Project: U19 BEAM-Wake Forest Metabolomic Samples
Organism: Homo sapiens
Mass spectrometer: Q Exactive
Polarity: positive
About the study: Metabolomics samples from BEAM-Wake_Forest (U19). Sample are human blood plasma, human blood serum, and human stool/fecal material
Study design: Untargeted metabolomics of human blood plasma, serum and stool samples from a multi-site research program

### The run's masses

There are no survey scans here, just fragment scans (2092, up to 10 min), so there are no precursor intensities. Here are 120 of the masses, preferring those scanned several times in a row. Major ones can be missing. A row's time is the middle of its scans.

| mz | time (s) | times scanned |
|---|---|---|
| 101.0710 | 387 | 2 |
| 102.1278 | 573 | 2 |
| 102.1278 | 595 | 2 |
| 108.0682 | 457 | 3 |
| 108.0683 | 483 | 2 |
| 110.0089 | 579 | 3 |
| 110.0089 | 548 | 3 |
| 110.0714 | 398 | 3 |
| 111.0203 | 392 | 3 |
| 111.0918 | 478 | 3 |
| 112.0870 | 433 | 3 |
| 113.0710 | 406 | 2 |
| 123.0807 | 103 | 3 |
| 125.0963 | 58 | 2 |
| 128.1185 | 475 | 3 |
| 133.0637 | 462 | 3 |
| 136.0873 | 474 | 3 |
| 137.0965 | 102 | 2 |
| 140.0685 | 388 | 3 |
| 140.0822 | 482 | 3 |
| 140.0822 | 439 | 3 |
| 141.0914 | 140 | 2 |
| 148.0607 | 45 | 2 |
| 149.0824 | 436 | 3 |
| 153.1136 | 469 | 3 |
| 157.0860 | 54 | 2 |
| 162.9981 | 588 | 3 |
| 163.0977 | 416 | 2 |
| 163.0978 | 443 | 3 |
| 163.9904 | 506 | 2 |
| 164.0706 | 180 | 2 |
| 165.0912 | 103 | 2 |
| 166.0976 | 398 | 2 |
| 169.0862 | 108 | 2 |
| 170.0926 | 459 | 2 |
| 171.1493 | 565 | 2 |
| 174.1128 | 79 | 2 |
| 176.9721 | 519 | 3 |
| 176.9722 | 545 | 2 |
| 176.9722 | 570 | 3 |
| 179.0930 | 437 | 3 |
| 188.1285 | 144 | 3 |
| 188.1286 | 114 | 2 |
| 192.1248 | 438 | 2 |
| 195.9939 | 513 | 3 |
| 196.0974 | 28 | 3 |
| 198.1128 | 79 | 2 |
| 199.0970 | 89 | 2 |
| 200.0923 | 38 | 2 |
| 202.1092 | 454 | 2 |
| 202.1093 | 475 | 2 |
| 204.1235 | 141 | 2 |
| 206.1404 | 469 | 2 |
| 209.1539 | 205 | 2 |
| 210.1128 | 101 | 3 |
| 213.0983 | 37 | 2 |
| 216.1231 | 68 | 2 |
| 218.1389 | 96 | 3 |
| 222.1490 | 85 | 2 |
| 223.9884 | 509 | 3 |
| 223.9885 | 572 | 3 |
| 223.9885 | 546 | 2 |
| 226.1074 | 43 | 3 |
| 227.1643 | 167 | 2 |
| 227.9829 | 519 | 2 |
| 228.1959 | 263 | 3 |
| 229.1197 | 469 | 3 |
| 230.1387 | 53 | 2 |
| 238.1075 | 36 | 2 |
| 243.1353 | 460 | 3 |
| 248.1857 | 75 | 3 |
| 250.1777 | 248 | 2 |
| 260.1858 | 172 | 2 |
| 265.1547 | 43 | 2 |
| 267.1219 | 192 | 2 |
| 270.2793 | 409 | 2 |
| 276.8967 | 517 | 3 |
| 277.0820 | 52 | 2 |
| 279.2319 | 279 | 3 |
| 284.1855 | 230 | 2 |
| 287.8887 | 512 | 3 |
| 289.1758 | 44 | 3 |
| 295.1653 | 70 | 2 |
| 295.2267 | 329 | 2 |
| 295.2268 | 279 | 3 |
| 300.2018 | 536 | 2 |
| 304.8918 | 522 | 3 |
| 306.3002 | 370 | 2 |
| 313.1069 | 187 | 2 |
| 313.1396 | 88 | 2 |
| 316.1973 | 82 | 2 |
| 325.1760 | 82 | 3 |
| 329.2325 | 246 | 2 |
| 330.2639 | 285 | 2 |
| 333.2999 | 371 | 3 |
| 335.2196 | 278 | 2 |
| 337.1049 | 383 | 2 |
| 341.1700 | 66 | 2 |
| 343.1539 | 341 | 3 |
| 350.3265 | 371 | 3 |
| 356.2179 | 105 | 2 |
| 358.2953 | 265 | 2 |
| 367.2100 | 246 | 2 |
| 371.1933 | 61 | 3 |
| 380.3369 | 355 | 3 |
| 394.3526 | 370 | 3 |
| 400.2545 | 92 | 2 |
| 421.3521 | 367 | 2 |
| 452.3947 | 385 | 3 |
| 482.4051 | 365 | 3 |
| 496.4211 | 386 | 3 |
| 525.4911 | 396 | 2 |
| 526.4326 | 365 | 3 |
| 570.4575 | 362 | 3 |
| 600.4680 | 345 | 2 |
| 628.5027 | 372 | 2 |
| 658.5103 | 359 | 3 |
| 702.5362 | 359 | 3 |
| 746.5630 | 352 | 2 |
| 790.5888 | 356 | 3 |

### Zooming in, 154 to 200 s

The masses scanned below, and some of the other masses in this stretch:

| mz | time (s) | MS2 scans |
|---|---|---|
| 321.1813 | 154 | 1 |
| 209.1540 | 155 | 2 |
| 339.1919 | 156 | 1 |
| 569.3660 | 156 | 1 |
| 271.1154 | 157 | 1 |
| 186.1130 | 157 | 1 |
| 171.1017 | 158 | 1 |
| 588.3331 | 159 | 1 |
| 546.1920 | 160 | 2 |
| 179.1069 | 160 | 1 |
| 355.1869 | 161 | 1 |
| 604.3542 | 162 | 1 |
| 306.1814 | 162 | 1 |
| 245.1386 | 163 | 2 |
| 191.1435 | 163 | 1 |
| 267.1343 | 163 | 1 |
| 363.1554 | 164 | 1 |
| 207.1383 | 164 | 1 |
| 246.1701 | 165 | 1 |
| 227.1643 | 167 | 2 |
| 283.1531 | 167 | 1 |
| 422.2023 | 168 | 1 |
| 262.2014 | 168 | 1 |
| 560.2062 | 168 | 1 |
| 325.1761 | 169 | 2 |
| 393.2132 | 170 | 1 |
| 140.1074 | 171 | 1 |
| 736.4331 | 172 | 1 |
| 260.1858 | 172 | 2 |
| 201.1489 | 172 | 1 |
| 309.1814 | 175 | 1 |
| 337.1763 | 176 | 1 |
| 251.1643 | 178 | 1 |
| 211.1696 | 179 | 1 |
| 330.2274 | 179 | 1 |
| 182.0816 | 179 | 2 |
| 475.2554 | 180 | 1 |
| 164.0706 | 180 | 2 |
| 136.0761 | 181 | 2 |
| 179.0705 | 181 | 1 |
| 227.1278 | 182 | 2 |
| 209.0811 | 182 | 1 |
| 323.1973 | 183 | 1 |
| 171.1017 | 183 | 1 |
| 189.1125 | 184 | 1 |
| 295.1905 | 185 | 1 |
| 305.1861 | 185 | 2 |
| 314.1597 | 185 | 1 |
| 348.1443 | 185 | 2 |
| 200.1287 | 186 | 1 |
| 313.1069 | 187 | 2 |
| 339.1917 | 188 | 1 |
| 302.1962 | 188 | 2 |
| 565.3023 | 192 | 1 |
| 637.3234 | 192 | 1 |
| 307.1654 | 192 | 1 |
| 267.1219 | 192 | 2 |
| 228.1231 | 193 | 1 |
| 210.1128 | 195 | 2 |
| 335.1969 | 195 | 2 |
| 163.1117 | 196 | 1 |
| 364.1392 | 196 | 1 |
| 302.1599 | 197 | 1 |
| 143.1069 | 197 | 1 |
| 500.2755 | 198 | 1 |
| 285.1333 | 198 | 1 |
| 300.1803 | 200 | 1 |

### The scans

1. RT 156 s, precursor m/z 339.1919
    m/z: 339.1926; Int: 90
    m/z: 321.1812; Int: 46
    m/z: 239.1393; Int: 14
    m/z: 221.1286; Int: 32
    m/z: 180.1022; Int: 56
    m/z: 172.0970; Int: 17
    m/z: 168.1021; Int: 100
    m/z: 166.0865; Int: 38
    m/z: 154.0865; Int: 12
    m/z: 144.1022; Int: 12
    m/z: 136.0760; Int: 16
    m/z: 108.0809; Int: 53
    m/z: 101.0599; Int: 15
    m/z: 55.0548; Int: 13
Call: C17H27N2O5+; most likely C17H26N2O5 as [M+H]+. No structure assigned. (p = 0.77).
Assigned peaks:
  55.0548 C4H7+
  101.0599 C5H9O2+
  108.0809 C7H10N+
  136.0760 C8H10NO+
  144.1022 C7H14NO2+
  154.0865 C8H12NO2+
  166.0865 C9H12NO2+
  168.1021 C9H14NO2+
  172.0970 C8H14NO3+
  180.1022 C10H14NO2+
  221.1286 C12H17N2O2+
  239.1393 C12H19N2O3+
  321.1812 C17H25N2O4+
  339.1926 C17H27N2O5+ precursor

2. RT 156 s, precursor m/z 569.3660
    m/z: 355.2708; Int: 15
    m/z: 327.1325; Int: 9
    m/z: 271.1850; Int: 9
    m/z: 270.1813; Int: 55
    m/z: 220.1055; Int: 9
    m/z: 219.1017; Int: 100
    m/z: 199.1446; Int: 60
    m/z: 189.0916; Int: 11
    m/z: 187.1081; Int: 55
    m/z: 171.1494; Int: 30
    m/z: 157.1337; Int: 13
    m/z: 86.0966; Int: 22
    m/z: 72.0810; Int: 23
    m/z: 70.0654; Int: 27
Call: C27H49N6O7+; most likely C27H48N6O7 as [M+H]+. No structure assigned. (p = 0.96). Likely class: Polypeptides.
Assigned peaks:
  70.0654 C4H8N+
  72.0810 C4H10N+
  86.0966 C5H12N+
  157.1337 C8H17N2O+
  171.1494 C9H19N2O+
  187.1081 C8H15N2O3+
  189.0916 C12H13O2+
  199.1446 C10H19N2O2+
  219.1017 C13H15O3+
  270.1813 C13H24N3O3+
  355.2708 C18H35N4O3+

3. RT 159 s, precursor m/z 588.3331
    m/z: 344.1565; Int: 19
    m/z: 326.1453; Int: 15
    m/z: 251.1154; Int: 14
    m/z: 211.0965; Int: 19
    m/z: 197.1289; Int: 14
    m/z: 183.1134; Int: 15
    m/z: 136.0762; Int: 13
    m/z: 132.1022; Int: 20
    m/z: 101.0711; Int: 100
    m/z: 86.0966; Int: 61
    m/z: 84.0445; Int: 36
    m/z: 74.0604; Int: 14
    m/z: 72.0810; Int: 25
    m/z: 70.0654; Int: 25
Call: C25H46N7O9+; most likely C25H45N7O9 as [M+H]+. No structure assigned. (p = 0.93).
Assigned peaks:
  70.0654 C4H8N+
  72.0810 C4H10N+
  74.0604 C3H8NO+
  84.0445 C4H6NO+
  86.0966 C5H12N+
  101.0711 C4H9N2O+
  132.1022 C6H14NO2+
  136.0762 C8H10NO+
  183.1134 C9H15N2O2+
  197.1289 C10H17N2O2+
  211.0965 C11H15O4+
  251.1154 C13H17NO4+•
  344.1565 C13H22N5O6+

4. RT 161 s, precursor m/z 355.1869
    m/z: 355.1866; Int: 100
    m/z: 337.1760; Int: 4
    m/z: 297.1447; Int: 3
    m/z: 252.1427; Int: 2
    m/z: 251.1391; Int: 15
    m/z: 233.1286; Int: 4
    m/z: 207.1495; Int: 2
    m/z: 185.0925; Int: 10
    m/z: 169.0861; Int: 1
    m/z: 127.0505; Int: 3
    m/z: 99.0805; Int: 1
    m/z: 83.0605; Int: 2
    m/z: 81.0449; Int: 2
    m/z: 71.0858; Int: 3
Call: Best formula C17H26N2O6 as [M+H]+; not identified further.
Assigned peaks:
  71.0858 C5H11+
  81.0449 C4H5N2+
  83.0605 C4H7N2+
  99.0805 C6H11O+
  127.0505 C5H7N2O2+
  169.0861 C9H13O3+
  185.0925 C8H13N2O3+
  207.1495 C12H19N2O+
  233.1286 C13H17N2O2+
  251.1391 C13H19N2O3+
  297.1447 C14H21N2O5+
  337.1760 C17H25N2O5+
  355.1866 C17H27N2O6+ precursor

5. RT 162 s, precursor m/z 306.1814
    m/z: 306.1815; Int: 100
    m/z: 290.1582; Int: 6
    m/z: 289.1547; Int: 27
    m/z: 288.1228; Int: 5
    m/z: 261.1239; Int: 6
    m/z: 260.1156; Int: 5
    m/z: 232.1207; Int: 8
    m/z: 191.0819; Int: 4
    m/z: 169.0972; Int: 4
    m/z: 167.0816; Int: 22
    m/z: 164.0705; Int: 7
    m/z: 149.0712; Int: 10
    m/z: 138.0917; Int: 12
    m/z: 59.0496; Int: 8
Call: Tentative composition C16H24N3O3+. (p = 0.86).
Assigned peaks:
  59.0496 C3H7O+
  138.0917 C8H12NO+
  149.0712 C8H9N2O+
  164.0705 C9H10NO2+
  167.0816 C8H11N2O2+
  169.0972 C8H13N2O2+
  191.0819 C10H11N2O2+
  232.1207 C13H16N2O2+•
  260.1156 C14H16N2O3+•
  261.1239 C14H17N2O3+
  289.1547 C16H21N2O3+
  306.1815 C16H24N3O3+ precursor

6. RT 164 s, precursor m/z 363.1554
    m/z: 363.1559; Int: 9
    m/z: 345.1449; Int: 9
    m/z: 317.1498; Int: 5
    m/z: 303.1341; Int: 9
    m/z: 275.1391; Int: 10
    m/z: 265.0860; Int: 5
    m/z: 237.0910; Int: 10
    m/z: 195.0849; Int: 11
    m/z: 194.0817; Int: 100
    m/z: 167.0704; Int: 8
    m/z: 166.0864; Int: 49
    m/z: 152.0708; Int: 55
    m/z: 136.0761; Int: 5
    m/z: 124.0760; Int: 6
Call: C18H23N2O6+; most likely C18H22N2O6 as [M+H]+. No structure assigned. (p = 0.95).
Assigned peaks:
  124.0760 C7H10NO+
  136.0761 C8H10NO+
  152.0708 C8H10NO2+
  166.0864 C9H12NO2+
  167.0704 C9H11O3+
  194.0817 C10H12NO3+
  237.0910 C16H13O2+
  265.0860 C17H13O3+
  275.1391 C15H19N2O3+
  303.1341 C16H19N2O4+
  317.1498 C17H21N2O4+
  345.1449 C18H21N2O5+
  363.1559 C18H23N2O6+ precursor

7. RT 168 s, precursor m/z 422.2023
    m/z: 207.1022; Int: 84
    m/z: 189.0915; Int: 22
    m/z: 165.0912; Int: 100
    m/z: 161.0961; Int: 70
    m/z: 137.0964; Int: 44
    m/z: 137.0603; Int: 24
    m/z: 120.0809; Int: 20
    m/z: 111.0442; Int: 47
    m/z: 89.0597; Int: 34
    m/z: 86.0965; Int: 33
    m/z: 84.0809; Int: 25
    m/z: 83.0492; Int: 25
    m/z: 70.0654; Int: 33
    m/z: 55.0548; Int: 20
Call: The ion is C18H32NO10+. (p = 0.99).
Assigned peaks:
  55.0548 C4H7+
  83.0492 C5H7O+
  89.0597 C4H9O2+
  111.0442 C6H7O2+
  137.0603 C8H9O2+
  137.0964 C9H13O+
  161.0961 C11H13O+
  165.0912 C10H13O2+
  189.0915 C12H13O2+
  207.1022 C12H15O3+

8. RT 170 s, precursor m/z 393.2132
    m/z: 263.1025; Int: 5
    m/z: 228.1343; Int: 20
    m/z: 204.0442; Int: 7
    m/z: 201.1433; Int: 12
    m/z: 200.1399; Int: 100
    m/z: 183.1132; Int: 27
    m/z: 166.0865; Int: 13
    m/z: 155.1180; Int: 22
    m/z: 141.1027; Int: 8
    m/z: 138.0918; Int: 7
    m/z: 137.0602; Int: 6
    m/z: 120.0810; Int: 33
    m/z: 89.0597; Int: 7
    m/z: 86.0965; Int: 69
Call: C19H29N4O5+; most likely C19H28N4O5 as [M+H]+. No structure assigned. (p = 0.97). Likely class: Polypeptides.
Ranked candidates for C19H28N4O5 [M+H]+:
  0.06 Asn-Ile-Phe, CCC(C)C(NC(=O)C(N)CC(N)=O)C(=O)NC(Cc1ccccc1)C(=O)O
  0.05 Asn-Leu-Phe, CC(C)CC(NC(=O)C(N)CC(N)=O)C(=O)NC(Cc1ccccc1)C(=O)O
  0.89 not listed
Assigned peaks:
  86.0965 C5H12N+
  120.0810 C8H10N+
  137.0602 C8H9O2+
  138.0918 C8H12NO+
  141.1027 C7H13N2O+
  155.1180 C8H15N2O+
  166.0865 C9H12NO2+
  183.1132 C9H15N2O2+
  200.1399 C9H18N3O2+
  228.1343 C10H18N3O3+
  263.1025 C13H15N2O4+

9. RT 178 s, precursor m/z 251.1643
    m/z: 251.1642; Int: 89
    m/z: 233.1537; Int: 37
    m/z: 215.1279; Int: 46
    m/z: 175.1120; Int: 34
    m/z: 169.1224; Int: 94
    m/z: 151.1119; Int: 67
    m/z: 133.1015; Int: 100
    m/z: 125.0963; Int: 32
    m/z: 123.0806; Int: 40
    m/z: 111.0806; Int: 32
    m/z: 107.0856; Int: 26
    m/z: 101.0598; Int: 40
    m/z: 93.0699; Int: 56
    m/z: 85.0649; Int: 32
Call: The ion is C15H23O3+. (p = 1.00).
Assigned peaks:
  85.0649 C5H9O+
  93.0699 C7H9+
  101.0598 C5H9O2+
  107.0856 C8H11+
  111.0806 C7H11O+
  123.0806 C8H11O+
  125.0963 C8H13O+
  133.1015 C10H13+
  151.1119 C10H15O+
  169.1224 C10H17O2+
  175.1120 C12H15O+
  233.1537 C15H21O2+
  251.1642 C15H23O3+ precursor

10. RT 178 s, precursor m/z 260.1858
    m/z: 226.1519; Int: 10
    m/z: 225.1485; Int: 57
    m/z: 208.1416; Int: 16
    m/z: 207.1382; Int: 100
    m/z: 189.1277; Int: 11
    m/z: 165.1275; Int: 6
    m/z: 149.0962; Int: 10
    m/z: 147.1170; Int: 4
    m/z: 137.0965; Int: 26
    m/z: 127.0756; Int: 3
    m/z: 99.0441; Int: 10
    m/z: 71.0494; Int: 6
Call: C13H26NO4+; most likely C13H22O4 as [M+NH4]+. No structure assigned. (p = 0.99).
Assigned peaks:
  71.0494 C4H7O+
  99.0441 C5H7O2+
  137.0965 C9H13O+
  147.1170 C11H15+
  149.0962 C10H13O+
  165.1275 C11H17O+
  189.1277 C13H17O+
  207.1382 C13H19O2+
  225.1485 C13H21O3+

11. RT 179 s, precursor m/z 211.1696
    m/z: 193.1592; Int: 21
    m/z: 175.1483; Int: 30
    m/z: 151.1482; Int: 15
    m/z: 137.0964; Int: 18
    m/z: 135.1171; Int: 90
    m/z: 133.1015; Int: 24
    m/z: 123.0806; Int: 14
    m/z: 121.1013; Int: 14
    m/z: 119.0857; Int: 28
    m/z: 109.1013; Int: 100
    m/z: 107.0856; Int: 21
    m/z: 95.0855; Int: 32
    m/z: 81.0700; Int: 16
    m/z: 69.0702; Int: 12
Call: The ion is C13H23O2+. (p = 1.00).
Assigned peaks:
  69.0702 C5H9+
  81.0700 C6H9+
  95.0855 C7H11+
  107.0856 C8H11+
  109.1013 C8H13+
  121.1013 C9H13+
  123.0806 C8H11O+
  133.1015 C10H13+
  135.1171 C10H15+
  137.0964 C9H13O+
  151.1482 C11H19+
  175.1483 C13H19+
  193.1592 C13H21O+

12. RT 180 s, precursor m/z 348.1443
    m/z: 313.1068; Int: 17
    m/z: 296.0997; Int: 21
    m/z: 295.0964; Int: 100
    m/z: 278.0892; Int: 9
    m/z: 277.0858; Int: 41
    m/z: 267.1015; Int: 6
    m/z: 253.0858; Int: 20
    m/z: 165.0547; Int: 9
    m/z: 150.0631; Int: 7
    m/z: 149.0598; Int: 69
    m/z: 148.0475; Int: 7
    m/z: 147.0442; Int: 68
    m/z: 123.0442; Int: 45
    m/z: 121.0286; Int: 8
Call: C18H22NO6+; most likely C18H18O6 as [M+NH4]+. No structure assigned. (p = 0.99).
Ranked candidates for C18H18O6 [M+NH4]+:
  0.12 O=C(O)CC(c1cccc(O)c1)C(CC(=O)O)c1cccc(O)c1 (in silico)
  0.04 O=C(O)CCc1ccc(Oc2cc(CCC(=O)O)ccc2O)cc1
  0.84 not listed
Assigned peaks:
  121.0286 C7H5O2+
  123.0442 C7H7O2+
  147.0442 C9H7O2+
  149.0598 C9H9O2+
  165.0547 C9H9O3+
  253.0858 C16H13O3+
  267.1015 C17H15O3+
  277.0858 C18H13O3+
  295.0964 C18H15O4+
  313.1068 C18H17O5+

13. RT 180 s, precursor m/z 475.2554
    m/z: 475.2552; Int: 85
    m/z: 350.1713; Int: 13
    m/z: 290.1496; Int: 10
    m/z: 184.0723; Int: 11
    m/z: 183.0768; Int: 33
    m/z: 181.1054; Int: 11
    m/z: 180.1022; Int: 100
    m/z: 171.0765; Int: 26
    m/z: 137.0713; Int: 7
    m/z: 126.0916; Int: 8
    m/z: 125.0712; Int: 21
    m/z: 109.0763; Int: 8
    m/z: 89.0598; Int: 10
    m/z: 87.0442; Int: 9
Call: Low-mass fragments fit 171.0765 C7H11N2O3+, 137.0713 C7H9N2O+, 126.0916 C7H12NO+, 125.0712 C6H9N2O+, 109.0763 C6H9N2+, 89.0598 C4H9O2+, 87.0442 C4H7O2+. Formula candidates: C24H35N4O6+, score 0.27.

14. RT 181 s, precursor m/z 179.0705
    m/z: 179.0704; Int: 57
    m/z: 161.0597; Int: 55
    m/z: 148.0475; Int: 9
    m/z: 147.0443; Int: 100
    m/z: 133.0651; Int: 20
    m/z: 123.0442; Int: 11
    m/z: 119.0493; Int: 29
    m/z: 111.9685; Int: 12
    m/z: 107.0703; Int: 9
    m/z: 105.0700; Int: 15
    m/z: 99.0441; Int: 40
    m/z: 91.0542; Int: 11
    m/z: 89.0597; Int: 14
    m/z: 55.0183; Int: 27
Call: Level 3: C10H10O3 | [M+H]+ | Coniferyl aldehyde or isomer | COc1cc(C=CC=O)ccc1O. Compound class: Benzenoids > Phenols.
Assigned peaks:
  55.0183 C3H3O+
  91.0542 C7H7+
  105.0700 C8H9+
  119.0493 C8H7O+
  123.0442 C7H7O2+
  133.0651 C9H9O+
  147.0443 C9H7O2+
  161.0597 C10H9O2+
  179.0704 C10H11O3+ precursor

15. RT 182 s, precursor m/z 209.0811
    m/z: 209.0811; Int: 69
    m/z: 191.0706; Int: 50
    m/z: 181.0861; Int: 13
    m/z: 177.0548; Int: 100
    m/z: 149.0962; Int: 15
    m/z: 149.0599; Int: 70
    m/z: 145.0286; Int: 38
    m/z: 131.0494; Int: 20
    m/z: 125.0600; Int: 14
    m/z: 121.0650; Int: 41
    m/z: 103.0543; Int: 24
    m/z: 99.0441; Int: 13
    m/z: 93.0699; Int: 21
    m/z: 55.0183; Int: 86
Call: Level 3: C11H12O4 | [M+H]+ | Sinapaldehyde or isomer | COc1cc(C=CC=O)cc(OC)c1O. Compound class: Benzenoids / Phenols.
Assigned peaks:
  55.0183 C3H3O+
  93.0699 C7H9+
  103.0543 C8H7+
  121.0650 C8H9O+
  131.0494 C9H7O+
  145.0286 C9H5O2+
  149.0599 C9H9O2+
  177.0548 C10H9O3+
  191.0706 C11H11O3+
  209.0811 C11H13O4+ precursor

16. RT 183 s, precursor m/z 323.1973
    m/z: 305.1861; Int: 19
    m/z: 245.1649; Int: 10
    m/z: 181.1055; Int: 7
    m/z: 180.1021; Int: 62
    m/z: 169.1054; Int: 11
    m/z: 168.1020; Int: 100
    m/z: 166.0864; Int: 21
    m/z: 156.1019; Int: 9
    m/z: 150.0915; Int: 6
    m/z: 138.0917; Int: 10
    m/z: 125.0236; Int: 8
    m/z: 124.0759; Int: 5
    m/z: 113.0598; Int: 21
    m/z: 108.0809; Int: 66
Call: Tentative composition C17H27N2O4+. (p = 0.64).
Assigned peaks:
  108.0809 C7H10N+
  113.0598 C6H9O2+
  124.0759 C7H10NO+
  125.0236 C6H5O3+
  138.0917 C8H12NO+
  150.0915 C9H12NO+
  156.1019 C8H14NO2+
  166.0864 C9H12NO2+
  168.1020 C9H14NO2+
  180.1021 C10H14NO2+
  245.1649 C15H21N2O+
  305.1861 C17H25N2O3+

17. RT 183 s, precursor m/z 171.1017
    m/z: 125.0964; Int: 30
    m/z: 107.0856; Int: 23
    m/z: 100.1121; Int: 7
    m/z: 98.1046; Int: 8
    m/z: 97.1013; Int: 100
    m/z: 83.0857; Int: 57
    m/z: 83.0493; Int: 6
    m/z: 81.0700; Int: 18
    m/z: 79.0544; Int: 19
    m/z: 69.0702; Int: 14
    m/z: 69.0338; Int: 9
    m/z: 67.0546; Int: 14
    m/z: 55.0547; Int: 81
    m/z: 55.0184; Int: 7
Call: The ion is C9H15O3+. (p = 1.00). Likely class: Lactones.
Assigned peaks:
  55.0184 C3H3O+
  55.0547 C4H7+
  67.0546 C5H7+
  69.0338 C4H5O+
  69.0702 C5H9+
  79.0544 C6H7+
  81.0700 C6H9+
  83.0493 C5H7O+
  83.0857 C6H11+
  97.1013 C7H13+
  107.0856 C8H11+
  125.0964 C8H13O+

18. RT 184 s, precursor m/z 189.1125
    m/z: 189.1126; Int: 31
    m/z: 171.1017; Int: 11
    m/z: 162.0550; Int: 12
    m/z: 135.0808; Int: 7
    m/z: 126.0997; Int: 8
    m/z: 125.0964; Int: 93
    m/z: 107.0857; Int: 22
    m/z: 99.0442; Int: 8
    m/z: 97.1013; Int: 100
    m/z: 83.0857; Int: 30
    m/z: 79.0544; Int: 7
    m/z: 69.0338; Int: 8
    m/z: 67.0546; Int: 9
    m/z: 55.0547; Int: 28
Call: C9H16O4, seen as [M+H]+. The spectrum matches Azelaic acid, O=C(O)CCCCCCCC(=O)O (MSI level 2). Shorthand FA 9:1;O2. (Lipids and lipid-like molecules / Fatty Acyls).
Assigned peaks:
  55.0547 C4H7+
  67.0546 C5H7+
  69.0338 C4H5O+
  79.0544 C6H7+
  83.0857 C6H11+
  97.1013 C7H13+
  107.0857 C8H11+
  125.0964 C8H13O+
  135.0808 C9H11O+
  171.1017 C9H15O3+
  189.1126 C9H17O4+ precursor

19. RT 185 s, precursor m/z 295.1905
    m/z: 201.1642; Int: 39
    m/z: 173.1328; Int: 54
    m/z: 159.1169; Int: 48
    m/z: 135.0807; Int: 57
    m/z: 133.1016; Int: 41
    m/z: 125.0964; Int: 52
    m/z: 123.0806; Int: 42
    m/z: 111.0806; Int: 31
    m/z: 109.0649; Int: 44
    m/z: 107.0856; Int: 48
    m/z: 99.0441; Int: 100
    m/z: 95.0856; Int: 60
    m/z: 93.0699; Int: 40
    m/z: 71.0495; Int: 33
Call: C17H27O4+; most likely C17H26O4 as [M+H]+. No structure assigned. (p = 0.81).
Assigned peaks:
  71.0495 C4H7O+
  93.0699 C7H9+
  95.0856 C7H11+
  99.0441 C5H7O2+
  107.0856 C8H11+
  109.0649 C7H9O+
  111.0806 C7H11O+
  123.0806 C8H11O+
  125.0964 C8H13O+
  133.1016 C10H13+
  135.0807 C9H11O+
  159.1169 C12H15+
  173.1328 C13H17+
  201.1642 C15H21+

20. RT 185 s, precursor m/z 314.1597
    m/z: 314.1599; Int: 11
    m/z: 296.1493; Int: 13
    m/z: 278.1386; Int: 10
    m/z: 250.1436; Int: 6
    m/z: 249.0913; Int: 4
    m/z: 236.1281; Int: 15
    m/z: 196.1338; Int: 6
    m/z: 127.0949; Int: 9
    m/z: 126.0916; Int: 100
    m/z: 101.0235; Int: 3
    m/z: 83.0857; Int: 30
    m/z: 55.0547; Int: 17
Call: The ion is C15H24NO6+. (p = 0.97). Likely class: Carboxylic acids and derivatives.
Assigned peaks:
  55.0547 C4H7+
  83.0857 C6H11+
  126.0916 C7H12NO+
  196.1338 C11H18NO2+
  236.1281 C13H18NO3+
  250.1436 C14H20NO3+
  278.1386 C15H20NO4+
  296.1493 C15H22NO5+
  314.1599 C15H24NO6+ precursor

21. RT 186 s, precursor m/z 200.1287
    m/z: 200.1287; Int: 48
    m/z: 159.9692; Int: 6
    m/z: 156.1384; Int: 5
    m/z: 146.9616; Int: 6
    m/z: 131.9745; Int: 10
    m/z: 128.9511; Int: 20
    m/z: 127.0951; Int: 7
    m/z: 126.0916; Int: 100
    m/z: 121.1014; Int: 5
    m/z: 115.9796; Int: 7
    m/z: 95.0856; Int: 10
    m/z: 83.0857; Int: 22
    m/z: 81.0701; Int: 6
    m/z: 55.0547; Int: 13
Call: Tentative composition C10H18NO3+. This scan alone may not settle the call. (p = 0.88).
Assigned peaks:
  55.0547 C4H7+
  81.0701 C6H9+
  83.0857 C6H11+
  95.0856 C7H11+
  121.1014 C9H13+
  126.0916 C7H12NO+
  156.1384 C9H18NO+
  200.1287 C10H18NO3+ precursor

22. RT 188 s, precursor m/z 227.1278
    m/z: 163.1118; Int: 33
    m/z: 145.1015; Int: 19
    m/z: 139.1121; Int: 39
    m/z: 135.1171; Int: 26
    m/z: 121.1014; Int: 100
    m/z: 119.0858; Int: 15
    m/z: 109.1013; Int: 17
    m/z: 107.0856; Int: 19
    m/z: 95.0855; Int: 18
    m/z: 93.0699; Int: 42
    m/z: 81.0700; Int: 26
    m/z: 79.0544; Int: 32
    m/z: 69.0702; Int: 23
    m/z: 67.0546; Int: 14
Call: The ion is C12H19O4+. (p = 1.00).
Assigned peaks:
  67.0546 C5H7+
  69.0702 C5H9+
  79.0544 C6H7+
  81.0700 C6H9+
  93.0699 C7H9+
  95.0855 C7H11+
  107.0856 C8H11+
  109.1013 C8H13+
  119.0858 C9H11+
  121.1014 C9H13+
  135.1171 C10H15+
  139.1121 C9H15O+
  145.1015 C11H13+
  163.1118 C11H15O+

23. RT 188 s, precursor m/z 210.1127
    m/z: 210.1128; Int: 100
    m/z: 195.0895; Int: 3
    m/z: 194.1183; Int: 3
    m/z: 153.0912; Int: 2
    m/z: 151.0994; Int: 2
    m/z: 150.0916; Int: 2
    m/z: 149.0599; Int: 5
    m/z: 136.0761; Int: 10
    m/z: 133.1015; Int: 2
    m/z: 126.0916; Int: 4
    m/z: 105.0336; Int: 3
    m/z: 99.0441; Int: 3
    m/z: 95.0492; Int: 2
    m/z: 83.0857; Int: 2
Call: The ion is C11H16NO3+. (p = 0.99).
Assigned peaks:
  83.0857 C6H11+
  95.0492 C6H7O+
  99.0441 C5H7O2+
  105.0336 C7H5O+
  126.0916 C7H12NO+
  133.1015 C10H13+
  136.0761 C8H10NO+
  149.0599 C9H9O2+
  150.0916 C9H12NO+
  151.0994 C9H13NO+•
  153.0912 C9H13O2+
  195.0895 C10H13NO3+•
  210.1128 C11H16NO3+ precursor

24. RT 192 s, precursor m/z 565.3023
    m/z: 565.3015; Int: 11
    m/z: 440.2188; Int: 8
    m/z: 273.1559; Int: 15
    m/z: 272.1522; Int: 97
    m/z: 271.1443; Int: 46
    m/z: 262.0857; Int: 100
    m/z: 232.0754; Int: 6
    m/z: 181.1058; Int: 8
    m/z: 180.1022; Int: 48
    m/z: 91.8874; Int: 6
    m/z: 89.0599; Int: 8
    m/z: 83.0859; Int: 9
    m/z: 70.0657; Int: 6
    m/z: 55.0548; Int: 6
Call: Low-mass fragments fit 89.0599 C4H9O2+, 83.0859 C6H11+, 70.0657 C4H8N+, 55.0548 C4H7+.

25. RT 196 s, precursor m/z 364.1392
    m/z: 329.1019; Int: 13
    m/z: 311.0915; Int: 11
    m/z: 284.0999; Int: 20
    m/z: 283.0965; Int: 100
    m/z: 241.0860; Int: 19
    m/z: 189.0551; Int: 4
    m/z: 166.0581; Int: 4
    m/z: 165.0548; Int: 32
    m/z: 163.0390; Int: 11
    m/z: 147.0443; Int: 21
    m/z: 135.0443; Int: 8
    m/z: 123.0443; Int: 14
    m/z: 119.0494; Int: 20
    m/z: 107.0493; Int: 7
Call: C18H22NO7+; most likely C18H18O7 as [M+NH4]+. No structure assigned. (p = 0.98).
Assigned peaks:
  107.0493 C7H7O+
  119.0494 C8H7O+
  123.0443 C7H7O2+
  135.0443 C8H7O2+
  147.0443 C9H7O2+
  163.0390 C9H7O3+
  165.0548 C9H9O3+
  189.0551 C11H9O3+
  241.0860 C15H13O3+
  283.0965 C17H15O4+
  311.0915 C18H15O5+
  329.1019 C18H17O6+

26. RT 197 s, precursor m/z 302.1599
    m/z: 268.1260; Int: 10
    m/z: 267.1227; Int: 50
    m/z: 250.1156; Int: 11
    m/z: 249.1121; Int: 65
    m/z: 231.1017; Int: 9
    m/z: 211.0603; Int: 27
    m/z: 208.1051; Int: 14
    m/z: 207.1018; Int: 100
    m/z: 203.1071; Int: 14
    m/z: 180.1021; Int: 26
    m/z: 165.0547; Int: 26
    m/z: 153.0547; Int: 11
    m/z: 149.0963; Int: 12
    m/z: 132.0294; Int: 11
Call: The ion is C14H24NO6+. (p = 1.00).
Assigned peaks:
  149.0963 C10H13O+
  153.0547 C8H9O3+
  165.0547 C9H9O3+
  180.1021 C10H14NO2+
  203.1071 C13H15O2+
  207.1018 C12H15O3+
  231.1017 C14H15O3+
  249.1121 C14H17O4+
  267.1227 C14H19O5+

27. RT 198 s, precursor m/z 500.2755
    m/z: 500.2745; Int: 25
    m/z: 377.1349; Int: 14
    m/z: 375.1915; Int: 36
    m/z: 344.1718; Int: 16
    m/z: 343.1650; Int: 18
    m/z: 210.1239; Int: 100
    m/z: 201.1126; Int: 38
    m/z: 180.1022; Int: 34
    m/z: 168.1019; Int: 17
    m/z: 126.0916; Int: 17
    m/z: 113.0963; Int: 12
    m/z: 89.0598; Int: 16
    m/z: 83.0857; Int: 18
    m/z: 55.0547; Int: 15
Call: Low-mass fragments fit 126.0916 C7H12NO+, 113.0963 C7H13O+, 89.0598 C4H9O2+, 83.0857 C6H11+, 55.0547 C4H7+. Possible markers: 89.0598 (polyethylene glycol unit). Formula candidates: C27H38N3O6+, score 0.39.

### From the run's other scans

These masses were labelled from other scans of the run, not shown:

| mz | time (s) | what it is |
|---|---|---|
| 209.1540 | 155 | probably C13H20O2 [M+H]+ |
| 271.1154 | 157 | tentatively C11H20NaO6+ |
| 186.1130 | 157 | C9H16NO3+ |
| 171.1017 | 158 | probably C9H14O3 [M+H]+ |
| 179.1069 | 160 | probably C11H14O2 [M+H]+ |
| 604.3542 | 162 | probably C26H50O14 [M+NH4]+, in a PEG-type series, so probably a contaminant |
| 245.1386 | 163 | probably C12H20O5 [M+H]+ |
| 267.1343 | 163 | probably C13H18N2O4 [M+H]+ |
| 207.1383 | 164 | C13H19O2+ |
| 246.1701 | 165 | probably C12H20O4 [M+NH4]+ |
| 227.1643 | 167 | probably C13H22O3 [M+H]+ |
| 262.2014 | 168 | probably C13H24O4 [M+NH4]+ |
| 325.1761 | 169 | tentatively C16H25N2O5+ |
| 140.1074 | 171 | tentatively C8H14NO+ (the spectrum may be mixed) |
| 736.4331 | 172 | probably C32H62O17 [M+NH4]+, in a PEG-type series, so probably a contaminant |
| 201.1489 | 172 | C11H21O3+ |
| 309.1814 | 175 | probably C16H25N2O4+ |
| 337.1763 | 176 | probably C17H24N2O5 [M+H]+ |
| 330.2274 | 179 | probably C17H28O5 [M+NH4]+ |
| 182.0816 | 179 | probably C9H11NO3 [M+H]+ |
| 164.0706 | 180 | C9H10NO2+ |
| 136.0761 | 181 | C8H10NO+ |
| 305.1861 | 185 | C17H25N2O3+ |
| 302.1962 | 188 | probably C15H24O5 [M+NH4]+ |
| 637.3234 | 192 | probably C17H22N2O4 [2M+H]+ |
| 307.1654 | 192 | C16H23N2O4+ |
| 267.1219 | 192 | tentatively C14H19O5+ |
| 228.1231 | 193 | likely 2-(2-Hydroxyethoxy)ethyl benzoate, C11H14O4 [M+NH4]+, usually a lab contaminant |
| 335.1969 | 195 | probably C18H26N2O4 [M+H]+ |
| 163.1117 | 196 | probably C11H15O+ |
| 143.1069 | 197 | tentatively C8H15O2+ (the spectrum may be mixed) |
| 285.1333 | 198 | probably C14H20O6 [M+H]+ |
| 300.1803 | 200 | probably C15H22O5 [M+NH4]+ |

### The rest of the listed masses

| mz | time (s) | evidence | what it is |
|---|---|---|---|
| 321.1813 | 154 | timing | probably [M+H-H2O]+ of the molecule that gives 339.1919 (C17H26N2O5) |
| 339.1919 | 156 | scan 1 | probably C17H26N2O5 [M+H]+ |
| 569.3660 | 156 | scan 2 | probably C27H48N6O7 [M+H]+ |
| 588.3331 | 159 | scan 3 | probably C25H45N7O9 [M+H]+ |
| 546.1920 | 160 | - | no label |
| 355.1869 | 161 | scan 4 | probably C17H26N2O6 [M+H]+ |
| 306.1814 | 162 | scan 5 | tentatively C16H24N3O3+ |
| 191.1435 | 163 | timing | probably [M+H-2H2O]+ of the molecule that gives 227.1643 (C13H22O3) |
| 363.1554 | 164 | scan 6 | probably C18H22N2O6 [M+H]+ |
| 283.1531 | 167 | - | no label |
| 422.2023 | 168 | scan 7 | C18H32NO10+ |
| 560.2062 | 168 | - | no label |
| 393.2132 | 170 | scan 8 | probably C19H28N4O5 [M+H]+ |
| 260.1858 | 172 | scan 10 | probably C13H22O4 [M+NH4]+ |
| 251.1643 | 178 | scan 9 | C15H23O3+ |
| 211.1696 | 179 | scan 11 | C13H23O2+ |
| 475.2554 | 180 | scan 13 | no label |
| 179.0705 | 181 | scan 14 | tentatively Coniferyl aldehyde or an isomer, C10H10O3 [M+H]+ |
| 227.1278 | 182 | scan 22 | C12H19O4+ |
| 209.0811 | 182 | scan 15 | tentatively Sinapaldehyde or an isomer, C11H12O4 [M+H]+ |
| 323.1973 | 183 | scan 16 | tentatively C17H27N2O4+ |
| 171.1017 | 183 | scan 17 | C9H15O3+ |
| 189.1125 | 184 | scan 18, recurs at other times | putatively Azelaic acid, C9H16O4 [M+H]+ (perhaps background, or a peak's tail) |
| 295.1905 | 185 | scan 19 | probably C17H26O4 [M+H]+ |
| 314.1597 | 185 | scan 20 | C15H24NO6+ |
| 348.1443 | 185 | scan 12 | probably C18H18O6 [M+NH4]+ |
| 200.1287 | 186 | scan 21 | tentatively C10H18NO3+ |
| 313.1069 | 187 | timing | probably [M+H-H2O]+ of the molecule that gives 348.1443 (C18H18O6) |
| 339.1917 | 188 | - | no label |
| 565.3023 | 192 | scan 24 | no label |
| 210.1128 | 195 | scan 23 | C11H16NO3+ |
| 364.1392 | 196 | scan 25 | probably C18H18O7 [M+NH4]+ |
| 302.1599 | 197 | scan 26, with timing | probably [M+NH4]+ of the molecule that gives 285.1333 (C14H20O6) |
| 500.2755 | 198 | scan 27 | no label |

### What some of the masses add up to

- At 156 s, 2 masses probably come from one molecule, C17H26N2O5: 339.1919 [M+H]+ and 321.1813 [M+H-H2O]+.
- At 167 s, 2 masses probably come from one molecule, C13H22O3: 227.1643 [M+H]+ and 191.1435 [M+H-2H2O]+.
- At 185 s, 2 masses probably come from one molecule, C18H18O6: 348.1443 [M+NH4]+ and 313.1069 [M+H-H2O]+.
- At 198 s, 2 masses probably come from one molecule, C14H20O6: 285.1333 [M+H]+ and 302.1599 [M+NH4]+.